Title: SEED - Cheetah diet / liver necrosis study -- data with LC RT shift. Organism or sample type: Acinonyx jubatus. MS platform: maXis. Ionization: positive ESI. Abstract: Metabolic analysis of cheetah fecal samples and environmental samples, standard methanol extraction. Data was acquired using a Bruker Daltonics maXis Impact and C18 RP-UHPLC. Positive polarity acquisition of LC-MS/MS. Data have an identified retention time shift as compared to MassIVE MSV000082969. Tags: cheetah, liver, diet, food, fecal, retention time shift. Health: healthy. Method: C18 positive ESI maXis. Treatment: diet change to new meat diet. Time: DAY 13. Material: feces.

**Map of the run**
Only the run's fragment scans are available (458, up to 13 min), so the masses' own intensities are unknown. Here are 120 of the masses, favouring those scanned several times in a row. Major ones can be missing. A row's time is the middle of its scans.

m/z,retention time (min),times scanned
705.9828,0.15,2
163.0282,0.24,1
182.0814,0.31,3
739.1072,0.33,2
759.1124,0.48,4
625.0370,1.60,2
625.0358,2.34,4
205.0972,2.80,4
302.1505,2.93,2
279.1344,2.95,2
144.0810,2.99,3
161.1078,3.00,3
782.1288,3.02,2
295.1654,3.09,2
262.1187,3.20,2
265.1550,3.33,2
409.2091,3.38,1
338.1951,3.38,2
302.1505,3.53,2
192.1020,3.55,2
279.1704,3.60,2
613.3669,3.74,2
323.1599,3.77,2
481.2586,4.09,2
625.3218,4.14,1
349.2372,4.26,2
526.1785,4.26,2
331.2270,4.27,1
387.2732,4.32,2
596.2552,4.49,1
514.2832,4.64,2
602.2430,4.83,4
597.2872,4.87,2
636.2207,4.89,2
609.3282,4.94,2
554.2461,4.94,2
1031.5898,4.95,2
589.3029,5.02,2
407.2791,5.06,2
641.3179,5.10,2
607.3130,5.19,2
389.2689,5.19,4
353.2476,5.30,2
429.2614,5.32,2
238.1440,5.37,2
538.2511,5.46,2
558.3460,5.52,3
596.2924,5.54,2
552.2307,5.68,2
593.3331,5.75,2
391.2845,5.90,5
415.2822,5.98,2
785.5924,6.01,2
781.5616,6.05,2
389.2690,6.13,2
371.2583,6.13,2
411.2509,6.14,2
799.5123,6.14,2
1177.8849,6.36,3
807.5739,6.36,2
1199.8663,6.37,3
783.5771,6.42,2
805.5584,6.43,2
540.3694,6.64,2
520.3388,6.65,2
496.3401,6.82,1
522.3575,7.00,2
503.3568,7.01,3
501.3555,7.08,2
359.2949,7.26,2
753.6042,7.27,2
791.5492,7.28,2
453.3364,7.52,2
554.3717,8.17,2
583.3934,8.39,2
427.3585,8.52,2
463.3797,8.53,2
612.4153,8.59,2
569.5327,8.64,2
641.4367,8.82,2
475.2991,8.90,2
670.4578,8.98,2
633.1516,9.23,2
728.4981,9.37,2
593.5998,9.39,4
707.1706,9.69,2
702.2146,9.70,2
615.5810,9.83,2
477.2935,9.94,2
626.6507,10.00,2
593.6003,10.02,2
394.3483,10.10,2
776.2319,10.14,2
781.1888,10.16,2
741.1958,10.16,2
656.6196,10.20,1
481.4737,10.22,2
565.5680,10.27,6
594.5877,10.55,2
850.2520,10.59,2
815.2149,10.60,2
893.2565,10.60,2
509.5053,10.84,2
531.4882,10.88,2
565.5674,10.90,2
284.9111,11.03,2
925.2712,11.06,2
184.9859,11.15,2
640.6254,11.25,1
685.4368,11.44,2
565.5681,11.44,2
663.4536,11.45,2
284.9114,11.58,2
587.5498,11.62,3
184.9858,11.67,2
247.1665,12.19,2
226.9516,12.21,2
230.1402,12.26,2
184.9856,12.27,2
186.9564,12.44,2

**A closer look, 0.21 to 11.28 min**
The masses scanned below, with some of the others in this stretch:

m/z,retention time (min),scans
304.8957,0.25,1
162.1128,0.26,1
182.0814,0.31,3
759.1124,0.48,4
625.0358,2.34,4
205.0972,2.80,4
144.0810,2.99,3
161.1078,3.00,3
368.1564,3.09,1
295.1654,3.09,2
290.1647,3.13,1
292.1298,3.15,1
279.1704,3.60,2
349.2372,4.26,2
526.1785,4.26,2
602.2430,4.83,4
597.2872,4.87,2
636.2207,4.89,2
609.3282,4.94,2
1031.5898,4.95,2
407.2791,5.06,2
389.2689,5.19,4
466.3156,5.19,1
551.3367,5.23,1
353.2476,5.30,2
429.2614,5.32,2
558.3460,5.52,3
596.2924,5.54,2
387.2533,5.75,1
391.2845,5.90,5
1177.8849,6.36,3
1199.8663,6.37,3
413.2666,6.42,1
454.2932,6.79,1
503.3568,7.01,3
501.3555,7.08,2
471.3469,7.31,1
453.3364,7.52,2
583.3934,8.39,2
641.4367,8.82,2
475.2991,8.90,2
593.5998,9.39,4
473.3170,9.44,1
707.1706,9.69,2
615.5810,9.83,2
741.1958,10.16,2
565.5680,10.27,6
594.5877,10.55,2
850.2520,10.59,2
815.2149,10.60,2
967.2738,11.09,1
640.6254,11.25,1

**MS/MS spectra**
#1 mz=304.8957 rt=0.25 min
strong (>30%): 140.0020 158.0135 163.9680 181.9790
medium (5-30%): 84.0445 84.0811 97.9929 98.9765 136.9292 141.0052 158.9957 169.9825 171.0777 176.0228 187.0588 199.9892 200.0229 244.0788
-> Small ions: 84.0811 C5H10N+, 84.0445 C4H6NO+.

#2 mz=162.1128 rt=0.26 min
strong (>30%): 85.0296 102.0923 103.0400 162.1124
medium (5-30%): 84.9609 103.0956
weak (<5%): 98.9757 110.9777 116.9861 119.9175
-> Composition C7H16NO3+; not identified further. This scan alone may not settle the call.
Fragment ions: m/z 85.0296 C4H5O2+; m/z 102.0923 C5H12NO+; m/z 103.0400 C4H7O3+; m/z 162.1124 precursor

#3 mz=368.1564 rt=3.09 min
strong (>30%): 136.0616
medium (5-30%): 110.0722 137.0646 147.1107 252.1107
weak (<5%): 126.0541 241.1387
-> C15H22N5O6+; most likely C15H21N5O6 as [M+H]+. No structure assigned.
Fragment ions: m/z 110.0722 C5H8N3+

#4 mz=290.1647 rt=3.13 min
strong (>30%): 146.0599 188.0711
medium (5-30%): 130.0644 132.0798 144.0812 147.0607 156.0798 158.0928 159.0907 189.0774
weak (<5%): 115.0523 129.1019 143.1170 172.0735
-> Small ions: 158.0928 C6H12N3O2+, 144.0812 C10H10N+.

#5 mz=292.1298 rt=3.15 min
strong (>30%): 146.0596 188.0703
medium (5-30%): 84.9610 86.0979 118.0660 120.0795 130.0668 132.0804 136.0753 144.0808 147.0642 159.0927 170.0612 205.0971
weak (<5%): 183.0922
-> [M+H]+ of C14H17N3O4; a weak lead is NC(CO)C(=O)NC(Cc1c[nH]c2ccccc12)C(=O)O or something close to it. Class: Carboxylic acids and derivatives.
Candidates for C14H17N3O4 [M+H]+, with the chance of each: NC(CO)C(=O)NC(Cc1c[nH]c2ccccc12)C(=O)O: 0.39; not listed: 0.61
Fragment ions: m/z 118.0660 C8H8N+; m/z 132.0804 C9H10N+; m/z 136.0753 C8H10NO+; m/z 144.0808 C10H10N+; m/z 146.0596 C9H8NO+; m/z 159.0927 C10H11N2+; m/z 170.0612 C11H8NO+; m/z 188.0703 C11H10NO2+; m/z 205.0971 C11H13N2O2+

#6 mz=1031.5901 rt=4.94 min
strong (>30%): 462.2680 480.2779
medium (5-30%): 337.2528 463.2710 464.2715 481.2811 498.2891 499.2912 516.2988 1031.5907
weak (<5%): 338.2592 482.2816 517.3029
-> Composition C52H91N2O14S2+; not identified further. Class: Steroids and steroid derivatives.
Fragment ions: m/z 462.2680 C26H40NO4S+; m/z 498.2891 C26H44NO6S+; m/z 1031.5907 precursor

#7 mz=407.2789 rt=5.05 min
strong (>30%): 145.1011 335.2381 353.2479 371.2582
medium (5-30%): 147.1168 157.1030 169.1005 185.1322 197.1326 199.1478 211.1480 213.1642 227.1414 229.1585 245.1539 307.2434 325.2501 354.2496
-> Composition C24H39O5+; not identified further. Class: Steroids and steroid derivatives.
Candidates for C24H38O5 [M+H]+, with the chance of each: 7-Ketodeoxycholic acid, CC(CCC(=O)O)C1CCC2C3C(=O)CC4CC(O)CCC4(C)C3CC(O)C12C: 0.10; not listed: 0.90
Fragment ions: m/z 145.1011 C11H13+; m/z 147.1168 C11H15+; m/z 185.1322 C14H17+; m/z 197.1326 C15H17+; m/z 199.1478 C15H19+; m/z 211.1480 C16H19+; m/z 213.1642 C16H21+; m/z 229.1585 C16H21O+; m/z 245.1539 C16H21O2+; m/z 307.2434 C23H31+; m/z 335.2381 C24H31O+; m/z 353.2479 C24H33O2+; m/z 371.2582 C24H35O3+

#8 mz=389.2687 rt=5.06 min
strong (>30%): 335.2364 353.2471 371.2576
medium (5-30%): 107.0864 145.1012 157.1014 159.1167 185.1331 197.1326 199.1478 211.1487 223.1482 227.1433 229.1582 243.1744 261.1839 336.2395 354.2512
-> Putatively 3alpha,6beta,7beta,12alpha-Tetrahydroxy-5beta-cholan-24-oic Acid (C24H40O6, [M+H-2H2O]+): CC(CCC(=O)O)C1CCC2C3C(O)C(O)C4CC(O)CCC4(C)C3CC(O)C12C Could also be 2b-Hydroxycholate (CC(CCC(=O)O)C1CCC2C3C(O)CC4CC(O)C(O)CC4(C)C3CC(O)C12C). Class: Steroids and steroid derivatives.
Fragment ions: m/z 107.0864 C8H11+; m/z 145.1012 C11H13+; m/z 157.1014 C12H13+; m/z 159.1167 C12H15+; m/z 185.1331 C14H17+; m/z 197.1326 C15H17+; m/z 199.1478 C15H19+; m/z 211.1487 C16H19+; m/z 227.1433 C16H19O+; m/z 353.2471 C24H33O2+

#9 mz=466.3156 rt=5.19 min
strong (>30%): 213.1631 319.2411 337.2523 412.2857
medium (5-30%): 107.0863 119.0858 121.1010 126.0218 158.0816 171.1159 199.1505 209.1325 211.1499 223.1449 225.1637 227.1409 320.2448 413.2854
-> Composition C26H44NO6+; not identified further. Class: Steroids and steroid derivatives.
Fragment ions: m/z 107.0863 C8H11+; m/z 119.0858 C9H11+; m/z 121.1010 C9H13+; m/z 158.0816 C7H12NO3+; m/z 209.1325 C16H17+; m/z 225.1637 C17H21+; m/z 320.2448 C16H34NO5+; m/z 337.2523 C24H33O+; m/z 412.2857 C26H38NO3+

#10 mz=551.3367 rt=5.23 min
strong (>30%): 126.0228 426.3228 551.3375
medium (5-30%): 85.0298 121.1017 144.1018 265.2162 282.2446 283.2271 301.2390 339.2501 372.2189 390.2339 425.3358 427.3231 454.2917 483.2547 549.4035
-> C26H51N2O8S+; most likely C26H50N2O8S as [M+H]+. No structure assigned. Class: Fatty Acyls.
Candidates for C26H50N2O8S [M+H]+, with the chance of each: C[N+](C)(C)CC(CC(=O)[O-])OC(=O)CCCCCCCCCCCCCCCC(=O)NCCS(=O)(=O)O (in silico): 0.20; not listed: 0.80
Fragment ions: m/z 121.1017 C9H13+; m/z 126.0228 C2H8NO3S+; m/z 144.1018 C7H14NO2+; m/z 265.2162 C17H29O2+; m/z 283.2271 C17H31O3+; m/z 301.2390 C17H33O4+; m/z 339.2501 C15H35N2O6+; m/z 426.3228 C24H44NO5+; m/z 551.3375 precursor

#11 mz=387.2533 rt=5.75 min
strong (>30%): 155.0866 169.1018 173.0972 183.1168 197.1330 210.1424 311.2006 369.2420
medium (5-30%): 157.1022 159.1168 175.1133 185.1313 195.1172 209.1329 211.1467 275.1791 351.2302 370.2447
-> Composition C24H35O4+; not identified further. Class: Steroids and steroid derivatives.
Candidates, with the chance of each: 12alpha-hydroxy-3-oxochola-4,6-dien-24-oate, CC(CCC(=O)O)C1CCC2C3C=CC4=CC(=O)CCC4(C)C3CC(O)C12C as [M+H]+: 0.30; 7alpha,12alpha-dihydroxy-3-oxochol-4-en-24-oate, CC(CCC(=O)O)C1CCC2C3C(O)CC4=CC(=O)CCC4(C)C3CC(O)C12C as [M+H-H2O]+: 0.05; not listed: 0.65
Fragment ions: m/z 155.0866 C12H11+; m/z 157.1022 C12H13+; m/z 159.1168 C12H15+; m/z 169.1018 C13H13+; m/z 173.0972 C12H13O+; m/z 183.1168 C14H15+; m/z 195.1172 C15H15+; m/z 197.1330 C15H17+; m/z 209.1329 C16H17+; m/z 275.1791 C21H23+; m/z 311.2006 C21H27O2+; m/z 369.2420 C24H33O3+

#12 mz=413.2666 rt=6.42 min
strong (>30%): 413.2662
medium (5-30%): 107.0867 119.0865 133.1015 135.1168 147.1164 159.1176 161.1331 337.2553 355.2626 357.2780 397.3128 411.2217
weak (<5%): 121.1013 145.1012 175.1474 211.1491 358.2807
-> Composition C24H38NaO4+; not identified further. Class: Steroids and steroid derivatives. Possibly formed in the source.
Fragment ions: m/z 107.0867 C8H11+; m/z 119.0865 C9H11+; m/z 121.1013 C9H13+; m/z 133.1015 C10H13+; m/z 135.1168 C10H15+; m/z 145.1012 C11H13+; m/z 147.1164 C11H15+; m/z 159.1176 C12H15+; m/z 161.1331 C12H17+; m/z 211.1491 C16H19+; m/z 355.2626 C22H36NaO2+; m/z 357.2780 C22H38NaO2+; m/z 413.2662 precursor

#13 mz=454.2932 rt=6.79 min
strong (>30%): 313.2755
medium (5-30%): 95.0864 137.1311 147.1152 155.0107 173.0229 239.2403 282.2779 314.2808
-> lysophosphatidylethanolamine; LPE 16:0; C21H44NO7P; [M+H]+. The spectrum gives chain length, not branching or attachment site.
Fragment ions: m/z 95.0864 C7H11+; m/z 155.0107 C3H8O5P+; m/z 313.2755 C19H37O3+

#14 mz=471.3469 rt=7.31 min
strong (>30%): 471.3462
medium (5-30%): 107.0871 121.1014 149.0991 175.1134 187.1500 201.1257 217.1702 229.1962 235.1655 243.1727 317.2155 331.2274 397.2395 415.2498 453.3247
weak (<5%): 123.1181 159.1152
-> C30H47O4+; most likely C30H46O4 as [M+H]+. No structure assigned.

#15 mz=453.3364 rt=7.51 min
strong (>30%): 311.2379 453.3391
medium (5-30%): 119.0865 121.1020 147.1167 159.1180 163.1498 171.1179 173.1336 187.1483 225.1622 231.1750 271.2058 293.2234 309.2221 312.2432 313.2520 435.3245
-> C30H45O3+; most likely C30H44O3 as [M+H]+. No structure assigned. Class: Prenol lipids.
Candidates, with the chance of each: CC(=CCCC(CO)C1CCC2(C)C3=C(CCC12C)C1(C)CCC(=O)C(C)(C)C1CC3)C(=O)O as [M+H-H2O]+: 0.09; CC(=CC=CC(C)C1CCC2(C)C3CCC4C(C)(C)C(=O)CCC45CC35CCC12C)C(=O)O as [M+H]+: 0.07; Ganodermalactone X, CC1=CCC(C(C)C2CCC3(C)C4=C(CCC23C)C2(C)CCC(=O)C(C)(C)C2CC4)OC1=O as [M+H]+: 0.07; not listed: 0.77
Fragment ions: m/z 119.0865 C9H11+; m/z 121.1020 C9H13+; m/z 147.1167 C11H15+; m/z 159.1180 C12H15+; m/z 171.1179 C13H15+; m/z 173.1336 C13H17+; m/z 187.1483 C14H19+; m/z 231.1750 C16H23O+; m/z 271.2058 C19H27O+; m/z 309.2221 C22H29O+; m/z 311.2379 C22H31O+; m/z 453.3391 precursor

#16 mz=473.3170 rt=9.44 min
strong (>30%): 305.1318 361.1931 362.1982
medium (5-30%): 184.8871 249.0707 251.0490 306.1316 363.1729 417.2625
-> C29H46O3P+; most likely C29H45O3P as [M+H]+. No structure assigned. Class: Benzene and substituted derivatives.
Candidates for C29H45O3P [M+H]+, with the chance of each: CC(C)(C)c1ccc(OP(C)(=O)Oc2ccc(C(C)(C)C)cc2C(C)(C)C)c(C(C)(C)C)c1: 0.25; bis(2,4-ditert-butylphenyl) methyl phosphite, COP(Oc1ccc(C(C)(C)C)cc1C(C)(C)C)Oc1ccc(C(C)(C)C)cc1C(C)(C)C: 0.14; Cc1cc(C(C)(C)C)c(OP(O)Oc2ccc(C(C)(C)C)cc2C(C)(C)C)c(C(C)(C)C)c1: 0.11; not listed: 0.50
Fragment ions: m/z 305.1318 C17H22O3P+; m/z 361.1931 C21H30O3P+

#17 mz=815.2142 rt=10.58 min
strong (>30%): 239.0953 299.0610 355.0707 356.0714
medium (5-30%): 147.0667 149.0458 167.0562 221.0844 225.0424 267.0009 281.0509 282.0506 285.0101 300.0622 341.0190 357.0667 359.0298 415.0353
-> Small ions: 149.0458 C6H5N4O+, 147.0667 C7H7N4+.

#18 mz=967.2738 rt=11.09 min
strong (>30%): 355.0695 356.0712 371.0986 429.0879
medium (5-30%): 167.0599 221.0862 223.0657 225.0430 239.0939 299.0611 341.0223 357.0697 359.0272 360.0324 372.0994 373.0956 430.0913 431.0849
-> Reads as siloxane background ion.

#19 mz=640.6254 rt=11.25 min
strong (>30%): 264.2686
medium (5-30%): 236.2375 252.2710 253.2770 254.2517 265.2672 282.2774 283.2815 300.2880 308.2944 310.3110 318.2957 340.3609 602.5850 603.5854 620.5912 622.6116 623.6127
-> Tentatively the lipid Cer 40:0;O3 (C40H81NO4, [M+H]+). This scan alone may not settle the call.
Fragment ions: m/z 236.2375 C16H30N+; m/z 264.2686 C18H34N+; m/z 308.2944 C20H38NO+; m/z 310.3110 C20H40NO+

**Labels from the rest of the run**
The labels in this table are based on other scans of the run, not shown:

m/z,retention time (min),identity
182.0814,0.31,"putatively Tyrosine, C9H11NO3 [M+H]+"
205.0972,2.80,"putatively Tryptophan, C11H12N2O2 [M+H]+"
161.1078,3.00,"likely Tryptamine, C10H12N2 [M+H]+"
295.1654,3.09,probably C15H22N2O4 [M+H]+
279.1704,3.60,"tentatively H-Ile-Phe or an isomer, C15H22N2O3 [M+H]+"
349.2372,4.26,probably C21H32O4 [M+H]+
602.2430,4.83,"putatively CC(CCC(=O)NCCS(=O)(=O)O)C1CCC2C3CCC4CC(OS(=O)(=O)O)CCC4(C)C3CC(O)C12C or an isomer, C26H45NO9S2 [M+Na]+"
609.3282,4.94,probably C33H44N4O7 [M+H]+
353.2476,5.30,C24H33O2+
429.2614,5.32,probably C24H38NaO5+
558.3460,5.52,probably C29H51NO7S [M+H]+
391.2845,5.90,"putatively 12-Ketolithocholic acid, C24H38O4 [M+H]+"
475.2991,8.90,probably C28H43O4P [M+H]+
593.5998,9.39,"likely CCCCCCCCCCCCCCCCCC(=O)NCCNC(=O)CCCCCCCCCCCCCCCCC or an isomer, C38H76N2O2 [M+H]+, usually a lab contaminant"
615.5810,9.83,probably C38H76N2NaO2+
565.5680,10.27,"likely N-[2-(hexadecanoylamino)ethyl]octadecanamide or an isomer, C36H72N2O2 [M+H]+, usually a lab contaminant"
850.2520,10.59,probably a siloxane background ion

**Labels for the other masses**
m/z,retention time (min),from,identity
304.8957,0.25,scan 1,unlabelled
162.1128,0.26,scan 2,probably C7H16NO3+
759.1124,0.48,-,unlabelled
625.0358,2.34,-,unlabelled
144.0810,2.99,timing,probably [M+H-NH3]+ of the molecule that gives 161.1078 (likely Tryptamine)
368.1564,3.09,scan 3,probably C15H21N5O6 [M+H]+
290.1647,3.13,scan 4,unlabelled
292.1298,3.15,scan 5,"tentatively NC(CO)C(=O)NC(Cc1c[nH]c2ccccc12)C(=O)O or an isomer, C14H17N3O4 [M+H]+"
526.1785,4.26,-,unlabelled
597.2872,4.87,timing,probably [M+NH4]+ of the molecule that gives 602.2430 (C26H45NO9S2)
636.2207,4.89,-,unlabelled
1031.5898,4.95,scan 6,C52H91N2O14S2+
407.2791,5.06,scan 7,C24H39O5+
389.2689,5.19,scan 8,"putatively 3alpha,6beta,7beta,12alpha-Tetrahydroxy-5beta-cholan-24-oic Acid or an isomer, C24H40O6 [M+H-2H2O]+"
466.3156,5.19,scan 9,C26H44NO6+
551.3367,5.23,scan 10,probably C26H50N2O8S [M+H]+
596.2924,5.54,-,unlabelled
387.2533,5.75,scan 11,C24H35O4+
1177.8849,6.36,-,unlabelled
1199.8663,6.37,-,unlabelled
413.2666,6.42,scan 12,C24H38NaO4+
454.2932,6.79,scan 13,"LPE 16:0, C21H44NO7P [M+H]+"
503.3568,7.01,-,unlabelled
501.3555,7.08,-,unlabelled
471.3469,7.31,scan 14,probably C30H46O4 [M+H]+
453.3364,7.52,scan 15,probably C30H44O3 [M+H]+
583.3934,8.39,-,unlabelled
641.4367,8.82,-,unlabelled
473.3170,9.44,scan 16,probably C29H45O3P [M+H]+
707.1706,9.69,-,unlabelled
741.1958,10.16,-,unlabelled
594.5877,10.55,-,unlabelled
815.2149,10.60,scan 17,unlabelled
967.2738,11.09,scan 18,probably a siloxane background ion
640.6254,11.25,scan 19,"tentatively Cer 40:0;O3, C40H81NO4 [M+H]+"

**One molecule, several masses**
- At 3.00 min, 2 masses probably come from one molecule, likely Tryptamine (C10H12N2): 161.1078 [M+H]+ and 144.0810 [M+H-NH3]+.
- At 4.83 min, 2 masses probably come from one molecule, putatively CC(CCC(=O)NCCS(=O)(=O)O)C1CCC2C3CCC4CC(OS(=O)(=O)O)CCC4(C)C3CC(O)C12C or an isomer (C26H45NO9S2): 602.2430 [M+Na]+ and 597.2872 [M+NH4]+.